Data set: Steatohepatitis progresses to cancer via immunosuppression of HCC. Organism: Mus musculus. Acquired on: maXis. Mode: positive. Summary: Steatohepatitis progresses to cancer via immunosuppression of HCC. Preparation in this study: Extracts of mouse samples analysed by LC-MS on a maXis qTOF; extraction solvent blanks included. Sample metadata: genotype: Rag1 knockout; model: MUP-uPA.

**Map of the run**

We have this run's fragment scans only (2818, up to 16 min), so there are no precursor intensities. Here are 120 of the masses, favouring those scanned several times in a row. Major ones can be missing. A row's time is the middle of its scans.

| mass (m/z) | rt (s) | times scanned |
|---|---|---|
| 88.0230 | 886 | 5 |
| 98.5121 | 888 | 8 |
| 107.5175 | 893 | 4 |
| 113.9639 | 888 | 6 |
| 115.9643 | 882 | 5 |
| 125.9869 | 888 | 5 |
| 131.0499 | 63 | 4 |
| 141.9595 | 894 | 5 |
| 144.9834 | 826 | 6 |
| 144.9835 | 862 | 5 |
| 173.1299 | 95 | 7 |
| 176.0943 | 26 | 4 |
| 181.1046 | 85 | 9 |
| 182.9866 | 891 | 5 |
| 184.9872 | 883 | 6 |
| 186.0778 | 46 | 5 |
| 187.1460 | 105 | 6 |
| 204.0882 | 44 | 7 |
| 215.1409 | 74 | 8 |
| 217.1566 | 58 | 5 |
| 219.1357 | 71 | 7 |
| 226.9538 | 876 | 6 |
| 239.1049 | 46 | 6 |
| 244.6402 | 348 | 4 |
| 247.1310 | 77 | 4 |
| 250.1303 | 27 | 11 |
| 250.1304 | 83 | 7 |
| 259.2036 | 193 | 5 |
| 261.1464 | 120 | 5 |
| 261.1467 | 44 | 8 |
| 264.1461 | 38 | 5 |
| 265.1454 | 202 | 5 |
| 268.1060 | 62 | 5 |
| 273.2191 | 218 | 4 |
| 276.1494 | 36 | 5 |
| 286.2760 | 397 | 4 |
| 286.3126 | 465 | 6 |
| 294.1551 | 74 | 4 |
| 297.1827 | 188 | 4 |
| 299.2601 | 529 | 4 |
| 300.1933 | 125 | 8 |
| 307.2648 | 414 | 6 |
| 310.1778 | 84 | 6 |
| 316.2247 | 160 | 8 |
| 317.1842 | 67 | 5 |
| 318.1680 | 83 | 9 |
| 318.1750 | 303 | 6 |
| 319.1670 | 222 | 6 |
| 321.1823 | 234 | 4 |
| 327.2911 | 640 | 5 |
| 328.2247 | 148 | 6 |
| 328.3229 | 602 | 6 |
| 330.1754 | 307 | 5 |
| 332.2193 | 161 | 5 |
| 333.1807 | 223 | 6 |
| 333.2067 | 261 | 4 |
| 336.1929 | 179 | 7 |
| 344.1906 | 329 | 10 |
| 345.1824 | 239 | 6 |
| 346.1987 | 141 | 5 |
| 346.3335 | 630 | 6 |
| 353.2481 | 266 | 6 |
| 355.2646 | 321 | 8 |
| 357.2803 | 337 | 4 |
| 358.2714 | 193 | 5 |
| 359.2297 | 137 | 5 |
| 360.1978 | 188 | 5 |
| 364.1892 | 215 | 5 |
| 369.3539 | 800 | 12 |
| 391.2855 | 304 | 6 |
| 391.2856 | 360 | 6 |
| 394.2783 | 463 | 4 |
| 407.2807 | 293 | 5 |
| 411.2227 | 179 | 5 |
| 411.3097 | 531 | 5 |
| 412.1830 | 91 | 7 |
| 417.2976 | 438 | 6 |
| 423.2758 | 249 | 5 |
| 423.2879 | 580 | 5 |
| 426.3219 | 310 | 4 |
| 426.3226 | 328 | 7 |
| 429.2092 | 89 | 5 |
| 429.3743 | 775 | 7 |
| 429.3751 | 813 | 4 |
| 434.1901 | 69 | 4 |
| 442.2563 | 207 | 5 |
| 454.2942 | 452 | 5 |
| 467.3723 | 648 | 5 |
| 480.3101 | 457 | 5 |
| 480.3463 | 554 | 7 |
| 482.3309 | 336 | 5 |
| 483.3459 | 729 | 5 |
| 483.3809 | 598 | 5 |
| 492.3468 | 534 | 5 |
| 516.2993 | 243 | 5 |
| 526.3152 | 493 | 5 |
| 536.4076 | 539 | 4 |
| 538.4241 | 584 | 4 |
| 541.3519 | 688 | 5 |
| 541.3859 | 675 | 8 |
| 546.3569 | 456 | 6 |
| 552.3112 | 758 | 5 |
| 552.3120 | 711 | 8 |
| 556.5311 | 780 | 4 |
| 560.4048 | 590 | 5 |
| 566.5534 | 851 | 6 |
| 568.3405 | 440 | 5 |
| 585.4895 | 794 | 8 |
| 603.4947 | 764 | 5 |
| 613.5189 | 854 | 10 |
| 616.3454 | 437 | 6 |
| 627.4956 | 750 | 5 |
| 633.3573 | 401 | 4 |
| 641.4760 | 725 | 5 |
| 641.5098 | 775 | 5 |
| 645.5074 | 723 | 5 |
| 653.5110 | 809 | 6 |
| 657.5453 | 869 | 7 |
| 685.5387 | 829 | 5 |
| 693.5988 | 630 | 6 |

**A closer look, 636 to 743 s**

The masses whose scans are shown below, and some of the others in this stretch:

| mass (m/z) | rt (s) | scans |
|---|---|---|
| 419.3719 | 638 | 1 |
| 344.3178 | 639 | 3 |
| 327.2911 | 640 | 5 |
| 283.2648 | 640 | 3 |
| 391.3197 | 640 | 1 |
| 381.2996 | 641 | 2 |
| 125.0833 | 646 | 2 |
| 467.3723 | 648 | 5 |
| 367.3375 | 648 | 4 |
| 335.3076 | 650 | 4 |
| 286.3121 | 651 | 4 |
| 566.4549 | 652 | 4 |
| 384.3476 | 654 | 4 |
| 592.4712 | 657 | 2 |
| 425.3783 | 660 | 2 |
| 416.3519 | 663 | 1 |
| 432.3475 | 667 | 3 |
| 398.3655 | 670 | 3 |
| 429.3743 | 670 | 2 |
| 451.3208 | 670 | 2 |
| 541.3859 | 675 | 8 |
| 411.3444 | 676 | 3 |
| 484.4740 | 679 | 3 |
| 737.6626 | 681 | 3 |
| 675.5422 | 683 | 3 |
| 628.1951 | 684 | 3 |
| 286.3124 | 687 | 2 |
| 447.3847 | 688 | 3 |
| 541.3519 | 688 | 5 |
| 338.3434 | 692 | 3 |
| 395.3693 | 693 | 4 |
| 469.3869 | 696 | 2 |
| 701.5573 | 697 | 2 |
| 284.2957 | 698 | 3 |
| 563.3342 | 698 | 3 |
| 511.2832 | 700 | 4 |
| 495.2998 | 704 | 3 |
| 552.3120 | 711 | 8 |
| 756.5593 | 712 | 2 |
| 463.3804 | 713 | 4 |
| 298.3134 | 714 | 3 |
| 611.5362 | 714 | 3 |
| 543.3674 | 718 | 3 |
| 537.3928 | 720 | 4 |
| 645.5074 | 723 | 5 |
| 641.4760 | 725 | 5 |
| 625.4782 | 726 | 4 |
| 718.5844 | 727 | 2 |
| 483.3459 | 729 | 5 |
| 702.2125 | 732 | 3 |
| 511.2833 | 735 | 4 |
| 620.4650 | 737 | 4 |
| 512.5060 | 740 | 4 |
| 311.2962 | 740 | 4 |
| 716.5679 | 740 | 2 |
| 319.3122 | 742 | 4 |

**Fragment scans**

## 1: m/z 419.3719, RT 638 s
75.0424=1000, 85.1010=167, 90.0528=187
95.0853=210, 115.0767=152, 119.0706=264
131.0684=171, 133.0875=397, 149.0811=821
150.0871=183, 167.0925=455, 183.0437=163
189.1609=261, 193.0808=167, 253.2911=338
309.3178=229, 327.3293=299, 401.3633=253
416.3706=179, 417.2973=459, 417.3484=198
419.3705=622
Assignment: Neutral losses: H2O to 401.3633. Fragments with one fitting formula: 119.0706 C5H11O3+, 85.1010 C6H13+. Formula: undetermined. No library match.

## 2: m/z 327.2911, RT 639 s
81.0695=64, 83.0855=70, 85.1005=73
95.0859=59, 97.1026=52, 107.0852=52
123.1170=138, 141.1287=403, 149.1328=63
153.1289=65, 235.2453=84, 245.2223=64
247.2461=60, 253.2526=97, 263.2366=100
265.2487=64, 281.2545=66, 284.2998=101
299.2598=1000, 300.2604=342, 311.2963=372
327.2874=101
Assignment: Tentative composition C20H39O3+. (p = 0.78).
Fragment ions: 327.2874 precursor; 299.2598 C18H35O3+; 263.2366 C18H31O+; 253.2526 C17H33O+; 235.2453 C17H31+; 153.1289 C10H17O+; 149.1328 C11H17+; 141.1287 C9H17O+; 123.1170 C9H15+; 107.0852 C8H11+; 97.1026 C7H13+; 95.0859 C7H11+; 85.1005 C6H13+; 83.0855 C6H11+; 81.0695 C6H9+

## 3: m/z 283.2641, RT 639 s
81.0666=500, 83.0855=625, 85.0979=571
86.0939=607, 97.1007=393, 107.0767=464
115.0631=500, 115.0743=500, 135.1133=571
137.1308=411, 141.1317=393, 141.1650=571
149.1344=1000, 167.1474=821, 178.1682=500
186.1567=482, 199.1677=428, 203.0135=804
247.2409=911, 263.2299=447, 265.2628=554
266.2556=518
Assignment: Fragments with one fitting formula: 141.1650 C10H21+, 97.1007 C7H13+, 83.0855 C6H11+. Formula: undetermined. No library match.

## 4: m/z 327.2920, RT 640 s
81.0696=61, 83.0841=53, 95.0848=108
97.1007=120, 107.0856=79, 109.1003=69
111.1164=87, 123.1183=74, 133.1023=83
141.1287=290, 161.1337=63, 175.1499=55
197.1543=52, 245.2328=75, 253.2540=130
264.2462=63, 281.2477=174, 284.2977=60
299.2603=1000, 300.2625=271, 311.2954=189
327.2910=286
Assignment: Tentative composition C20H39O3+. (p = 0.78).
Fragment ions: 327.2910 precursor; 299.2603 C18H35O3+; 281.2477 C18H33O2+; 253.2540 C17H33O+; 197.1543 C12H21O2+; 175.1499 C13H19+; 161.1337 C12H17+; 141.1287 C9H17O+; 133.1023 C10H13+; 123.1183 C9H15+; 111.1164 C8H15+; 109.1003 C8H13+; 107.0856 C8H11+; 97.1007 C7H13+; 95.0848 C7H11+; 81.0696 C6H9+

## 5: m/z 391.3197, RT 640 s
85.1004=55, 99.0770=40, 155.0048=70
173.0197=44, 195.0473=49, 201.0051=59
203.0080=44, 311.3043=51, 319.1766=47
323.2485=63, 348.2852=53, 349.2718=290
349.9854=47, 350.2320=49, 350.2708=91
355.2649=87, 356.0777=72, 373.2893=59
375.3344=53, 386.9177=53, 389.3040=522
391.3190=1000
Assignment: Neutral losses: C3H6 to 349.2718. Fragments with one fitting formula: 85.1004 C6H13+. Candidate ion formulas, none certain: C25H43O3+, score 0.09. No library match.

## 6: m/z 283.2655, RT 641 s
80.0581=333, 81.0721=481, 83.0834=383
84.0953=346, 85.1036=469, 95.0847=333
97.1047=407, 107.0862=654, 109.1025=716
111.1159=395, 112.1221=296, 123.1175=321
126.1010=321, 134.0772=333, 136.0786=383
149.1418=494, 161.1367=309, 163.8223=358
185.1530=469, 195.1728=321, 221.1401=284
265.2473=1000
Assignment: Ion formula C18H35O2+; adduct and structure open. A better scan would help confirm this. Some main peaks are unassigned, so the spectrum may be mixed.

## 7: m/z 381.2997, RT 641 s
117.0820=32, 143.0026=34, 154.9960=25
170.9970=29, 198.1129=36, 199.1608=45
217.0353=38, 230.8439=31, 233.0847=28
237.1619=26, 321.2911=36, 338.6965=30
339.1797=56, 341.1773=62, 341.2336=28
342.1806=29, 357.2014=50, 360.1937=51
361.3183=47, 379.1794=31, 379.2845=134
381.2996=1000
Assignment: Tentative composition C21H42NaO4+. A better scan would help confirm this.

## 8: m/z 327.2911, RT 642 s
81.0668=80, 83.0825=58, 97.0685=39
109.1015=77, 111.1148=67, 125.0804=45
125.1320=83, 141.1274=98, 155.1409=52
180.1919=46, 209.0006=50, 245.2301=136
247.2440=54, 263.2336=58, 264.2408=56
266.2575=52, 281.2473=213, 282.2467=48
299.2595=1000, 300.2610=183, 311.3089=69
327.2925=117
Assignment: Tentative composition C20H39O3+. A better scan would help confirm this. (p = 0.86).
Fragment ions: 327.2925 precursor; 299.2595 C18H35O3+; 281.2473 C18H33O2+; 247.2440 C18H31+; 245.2301 C18H29+; 141.1274 C9H17O+; 125.1320 C9H17+; 109.1015 C8H13+

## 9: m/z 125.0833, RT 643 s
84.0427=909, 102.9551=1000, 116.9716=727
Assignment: Tentative composition C5H9N4+. A better scan would help confirm this.

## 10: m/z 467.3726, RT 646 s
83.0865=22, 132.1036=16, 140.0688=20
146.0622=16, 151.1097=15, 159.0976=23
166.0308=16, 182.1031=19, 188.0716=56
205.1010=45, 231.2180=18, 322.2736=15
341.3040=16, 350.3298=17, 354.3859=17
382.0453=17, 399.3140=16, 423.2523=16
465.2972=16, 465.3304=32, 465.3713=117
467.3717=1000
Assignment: Neutral losses: C5H8 to 399.3140. Fragments with one fitting formula: 83.0865 C6H11+. Formula: undetermined. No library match.

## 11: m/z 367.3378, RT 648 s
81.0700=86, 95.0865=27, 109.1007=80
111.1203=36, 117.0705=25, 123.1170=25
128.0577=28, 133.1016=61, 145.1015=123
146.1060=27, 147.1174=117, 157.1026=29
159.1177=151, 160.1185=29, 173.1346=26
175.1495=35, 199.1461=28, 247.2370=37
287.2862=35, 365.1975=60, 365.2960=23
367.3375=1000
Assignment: Tentative composition C27H43+. (p = 0.80). Likely class: Steroids and steroid derivatives.
Fragment ions: 367.3375 precursor; 175.1495 C13H19+; 173.1346 C13H17+; 159.1177 C12H15+; 157.1026 C12H13+; 147.1174 C11H15+; 145.1015 C11H13+; 133.1016 C10H13+; 123.1170 C9H15+; 117.0705 C9H9+; 109.1007 C8H13+; 95.0865 C7H11+; 81.0700 C6H9+

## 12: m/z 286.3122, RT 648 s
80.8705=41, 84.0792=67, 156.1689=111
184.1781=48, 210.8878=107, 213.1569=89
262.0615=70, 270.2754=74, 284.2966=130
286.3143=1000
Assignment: Tentative composition C18H40NO+. A better scan would help confirm this.

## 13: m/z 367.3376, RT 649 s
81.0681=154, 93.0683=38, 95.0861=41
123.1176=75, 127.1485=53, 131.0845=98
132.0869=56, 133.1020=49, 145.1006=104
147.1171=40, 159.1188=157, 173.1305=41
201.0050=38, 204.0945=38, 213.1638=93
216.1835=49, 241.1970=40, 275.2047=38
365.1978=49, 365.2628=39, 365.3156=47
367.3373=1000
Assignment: Ion formula C27H43+; adduct and structure open. A better scan would help confirm this.

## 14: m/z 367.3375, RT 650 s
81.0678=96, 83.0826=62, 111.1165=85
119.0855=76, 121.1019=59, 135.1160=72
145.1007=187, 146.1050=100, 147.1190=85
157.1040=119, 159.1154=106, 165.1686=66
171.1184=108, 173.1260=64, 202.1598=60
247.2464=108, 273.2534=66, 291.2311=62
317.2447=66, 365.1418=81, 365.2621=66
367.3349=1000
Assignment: Tentative composition C27H43+.

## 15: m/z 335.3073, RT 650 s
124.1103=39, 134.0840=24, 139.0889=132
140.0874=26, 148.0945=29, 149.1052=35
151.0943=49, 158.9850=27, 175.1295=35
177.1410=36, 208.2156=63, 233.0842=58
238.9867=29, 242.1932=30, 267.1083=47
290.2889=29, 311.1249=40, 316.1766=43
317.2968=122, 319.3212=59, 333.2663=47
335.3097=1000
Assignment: Tentative composition C21H39N2O+. A better scan would help confirm this.

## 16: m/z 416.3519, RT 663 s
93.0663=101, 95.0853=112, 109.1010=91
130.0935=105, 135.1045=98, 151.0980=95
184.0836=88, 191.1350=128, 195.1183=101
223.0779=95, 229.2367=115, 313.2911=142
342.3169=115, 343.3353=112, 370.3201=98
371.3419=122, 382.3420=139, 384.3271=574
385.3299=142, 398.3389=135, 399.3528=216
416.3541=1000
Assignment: Tentative composition C27H46NO2+.

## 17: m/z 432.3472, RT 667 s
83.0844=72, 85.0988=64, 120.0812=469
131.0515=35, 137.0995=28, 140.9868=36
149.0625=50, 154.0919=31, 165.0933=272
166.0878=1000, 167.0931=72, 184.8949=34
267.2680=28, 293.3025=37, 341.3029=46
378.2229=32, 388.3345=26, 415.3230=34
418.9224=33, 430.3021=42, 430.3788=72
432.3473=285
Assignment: [M+H]+ of C27H45NO3: N-Stearoyl phenylalanine, CCCCCCCCCCCCCCCCCC(=O)NC(Cc1ccccc1)C(=O)O, or an isomer much like it. (p = 0.92). Likely class: Carboxylic acids and derivatives.
Fragment ions: 432.3473 precursor; 341.3029 C21H41O3+; 166.0878 C9H12NO2+; 165.0933 C10H13O2+; 120.0812 C8H10N+; 83.0844 C6H11+

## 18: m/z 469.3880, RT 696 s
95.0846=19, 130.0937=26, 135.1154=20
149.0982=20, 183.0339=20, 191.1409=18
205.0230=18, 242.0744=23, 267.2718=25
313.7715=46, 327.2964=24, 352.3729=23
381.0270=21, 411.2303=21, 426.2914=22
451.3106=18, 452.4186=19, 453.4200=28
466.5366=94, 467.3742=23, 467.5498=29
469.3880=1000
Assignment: Formula: undetermined. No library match.

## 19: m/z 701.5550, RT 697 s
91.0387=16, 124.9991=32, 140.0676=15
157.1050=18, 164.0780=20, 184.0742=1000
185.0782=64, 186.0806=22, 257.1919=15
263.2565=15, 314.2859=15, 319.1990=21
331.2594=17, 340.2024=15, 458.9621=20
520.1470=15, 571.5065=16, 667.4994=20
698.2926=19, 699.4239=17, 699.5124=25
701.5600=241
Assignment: Lipid SM 34:2;O2 (C39H77N2O6P, [M+H]+); chains and positions are not fixed. (p = 0.95).
Fragment ions: 701.5600 precursor; 184.0742 C5H15NO4P+

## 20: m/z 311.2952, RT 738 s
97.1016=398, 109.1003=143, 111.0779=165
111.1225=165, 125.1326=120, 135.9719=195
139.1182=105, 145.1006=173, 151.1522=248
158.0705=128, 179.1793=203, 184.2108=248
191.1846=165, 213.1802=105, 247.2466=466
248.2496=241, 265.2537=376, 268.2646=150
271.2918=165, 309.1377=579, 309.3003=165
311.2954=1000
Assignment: Tentative composition C20H39O2+. Possibly formed in the source.

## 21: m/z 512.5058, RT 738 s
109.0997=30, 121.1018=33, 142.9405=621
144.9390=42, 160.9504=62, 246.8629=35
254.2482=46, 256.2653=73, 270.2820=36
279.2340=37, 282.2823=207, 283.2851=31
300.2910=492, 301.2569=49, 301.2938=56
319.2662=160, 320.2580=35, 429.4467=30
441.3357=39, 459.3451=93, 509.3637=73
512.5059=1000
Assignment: Tentative composition C32H66NO3+. A better scan would help confirm this.

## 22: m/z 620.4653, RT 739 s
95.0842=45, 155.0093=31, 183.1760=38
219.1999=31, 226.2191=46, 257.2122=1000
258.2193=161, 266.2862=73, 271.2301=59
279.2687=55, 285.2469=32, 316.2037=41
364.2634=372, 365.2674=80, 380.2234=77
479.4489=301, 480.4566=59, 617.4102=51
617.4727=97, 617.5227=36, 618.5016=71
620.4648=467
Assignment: Tentatively the lipid PE O-28:1 (C33H66NO7P, [M+H]+). (p = 0.54).
Fragment ions: 620.4648 precursor; 479.4489 C31H59O3+; 380.2234 C17H35NO6P+; 364.2634 C18H39NO4P+; 316.2037 C16H31NO3P+; 279.2687 C19H35O+; 271.2301 C16H31O3+; 266.2862 C18H36N+; 257.2122 C15H29O3+; 226.2191 C14H28NO+; 95.0842 C7H11+

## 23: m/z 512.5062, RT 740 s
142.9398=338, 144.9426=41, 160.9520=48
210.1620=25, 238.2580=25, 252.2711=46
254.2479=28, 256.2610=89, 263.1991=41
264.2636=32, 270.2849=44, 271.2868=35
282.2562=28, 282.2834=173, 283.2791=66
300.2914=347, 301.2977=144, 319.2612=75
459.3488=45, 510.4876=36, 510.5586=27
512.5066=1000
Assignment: Tentative composition C32H66NO3+. A better scan would help confirm this.

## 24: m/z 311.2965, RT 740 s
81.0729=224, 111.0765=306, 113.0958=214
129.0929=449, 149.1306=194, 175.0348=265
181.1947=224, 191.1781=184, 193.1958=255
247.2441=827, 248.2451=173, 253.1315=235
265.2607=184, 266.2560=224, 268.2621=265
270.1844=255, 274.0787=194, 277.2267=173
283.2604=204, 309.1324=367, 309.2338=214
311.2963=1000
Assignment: Ion formula C20H39O2+; adduct and structure open. A better scan would help confirm this.

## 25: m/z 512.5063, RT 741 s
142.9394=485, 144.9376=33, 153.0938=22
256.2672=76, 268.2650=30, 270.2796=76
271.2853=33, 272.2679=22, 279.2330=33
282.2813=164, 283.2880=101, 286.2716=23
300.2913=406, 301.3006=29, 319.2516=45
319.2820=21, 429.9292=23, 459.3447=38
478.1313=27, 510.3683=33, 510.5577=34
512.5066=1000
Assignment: Tentative composition C32H66NO3+. A better scan would help confirm this. (p = 0.79).
Fragment ions: 512.5066 precursor; 300.2913 C18H38NO2+; 282.2813 C18H36NO+; 279.2330 C18H31O2+; 270.2796 C17H36NO+; 268.2650 C17H34NO+; 256.2672 C16H34NO+

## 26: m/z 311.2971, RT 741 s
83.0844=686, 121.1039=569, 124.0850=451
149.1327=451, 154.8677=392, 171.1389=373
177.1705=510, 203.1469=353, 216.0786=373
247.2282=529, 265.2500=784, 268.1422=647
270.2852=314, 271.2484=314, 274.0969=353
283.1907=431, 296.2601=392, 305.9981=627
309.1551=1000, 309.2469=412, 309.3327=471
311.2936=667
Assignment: Tentative composition C20H39O2+. Some main peaks are unassigned, so the spectrum may be mixed.

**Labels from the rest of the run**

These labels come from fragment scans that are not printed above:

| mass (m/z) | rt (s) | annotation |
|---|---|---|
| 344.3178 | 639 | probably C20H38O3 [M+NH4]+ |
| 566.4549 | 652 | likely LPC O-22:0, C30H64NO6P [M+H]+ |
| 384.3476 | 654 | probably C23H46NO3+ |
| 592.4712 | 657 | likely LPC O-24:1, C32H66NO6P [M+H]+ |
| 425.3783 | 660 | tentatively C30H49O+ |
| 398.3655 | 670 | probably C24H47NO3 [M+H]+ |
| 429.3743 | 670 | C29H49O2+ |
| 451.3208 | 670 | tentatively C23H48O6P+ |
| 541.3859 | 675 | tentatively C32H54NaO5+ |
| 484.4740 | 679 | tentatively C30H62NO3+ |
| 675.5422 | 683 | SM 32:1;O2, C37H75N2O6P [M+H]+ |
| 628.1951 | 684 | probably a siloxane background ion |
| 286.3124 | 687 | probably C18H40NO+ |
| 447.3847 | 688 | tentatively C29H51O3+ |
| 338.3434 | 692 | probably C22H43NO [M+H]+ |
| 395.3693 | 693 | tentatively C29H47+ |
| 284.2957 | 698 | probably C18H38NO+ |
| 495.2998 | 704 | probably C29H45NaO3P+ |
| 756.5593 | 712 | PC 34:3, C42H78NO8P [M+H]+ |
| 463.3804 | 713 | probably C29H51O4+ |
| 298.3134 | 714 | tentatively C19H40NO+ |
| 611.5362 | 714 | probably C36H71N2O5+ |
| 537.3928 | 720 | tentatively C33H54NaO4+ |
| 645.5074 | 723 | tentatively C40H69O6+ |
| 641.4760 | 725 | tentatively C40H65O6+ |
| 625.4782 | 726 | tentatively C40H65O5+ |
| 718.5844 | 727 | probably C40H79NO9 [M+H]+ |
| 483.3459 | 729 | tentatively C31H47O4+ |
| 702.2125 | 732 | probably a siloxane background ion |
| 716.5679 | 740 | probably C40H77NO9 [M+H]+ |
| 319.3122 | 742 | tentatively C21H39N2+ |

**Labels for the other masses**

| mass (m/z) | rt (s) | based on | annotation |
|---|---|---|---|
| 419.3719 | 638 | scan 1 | unlabelled |
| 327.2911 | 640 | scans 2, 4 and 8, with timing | probably [M+H]+ of the molecule that gives 344.3178 (C20H38O3) |
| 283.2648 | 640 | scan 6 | probably C18H35O2+ (the spectrum may be mixed) |
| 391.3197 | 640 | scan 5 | unlabelled |
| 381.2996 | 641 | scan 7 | tentatively C21H42NaO4+ |
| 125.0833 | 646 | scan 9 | tentatively C5H9N4+ |
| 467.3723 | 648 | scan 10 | unlabelled |
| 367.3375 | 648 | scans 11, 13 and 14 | tentatively C27H43+ |
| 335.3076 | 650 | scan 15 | tentatively C21H39N2O+ |
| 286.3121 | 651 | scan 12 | tentatively C18H40NO+ |
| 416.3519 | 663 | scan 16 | tentatively C27H46NO2+ |
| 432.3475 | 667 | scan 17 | N-Stearoyl phenylalanine or an isomer, C27H45NO3 [M+H]+ |
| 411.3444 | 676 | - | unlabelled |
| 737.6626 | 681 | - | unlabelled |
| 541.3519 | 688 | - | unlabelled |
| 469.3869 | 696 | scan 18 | unlabelled |
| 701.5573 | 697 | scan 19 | SM 34:2;O2, C39H77N2O6P [M+H]+ |
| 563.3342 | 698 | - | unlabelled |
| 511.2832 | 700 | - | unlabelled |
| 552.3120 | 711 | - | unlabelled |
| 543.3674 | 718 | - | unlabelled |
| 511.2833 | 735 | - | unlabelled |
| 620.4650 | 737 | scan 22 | tentatively PE O-28:1, C33H66NO7P [M+H]+ |
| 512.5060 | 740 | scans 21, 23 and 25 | tentatively C32H66NO3+ |
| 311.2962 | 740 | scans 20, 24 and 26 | tentatively C20H39O2+ |

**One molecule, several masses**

- At 639 s, 2 masses probably come from one molecule, C20H38O3: 344.3178 [M+NH4]+ and 327.2911 [M+H]+.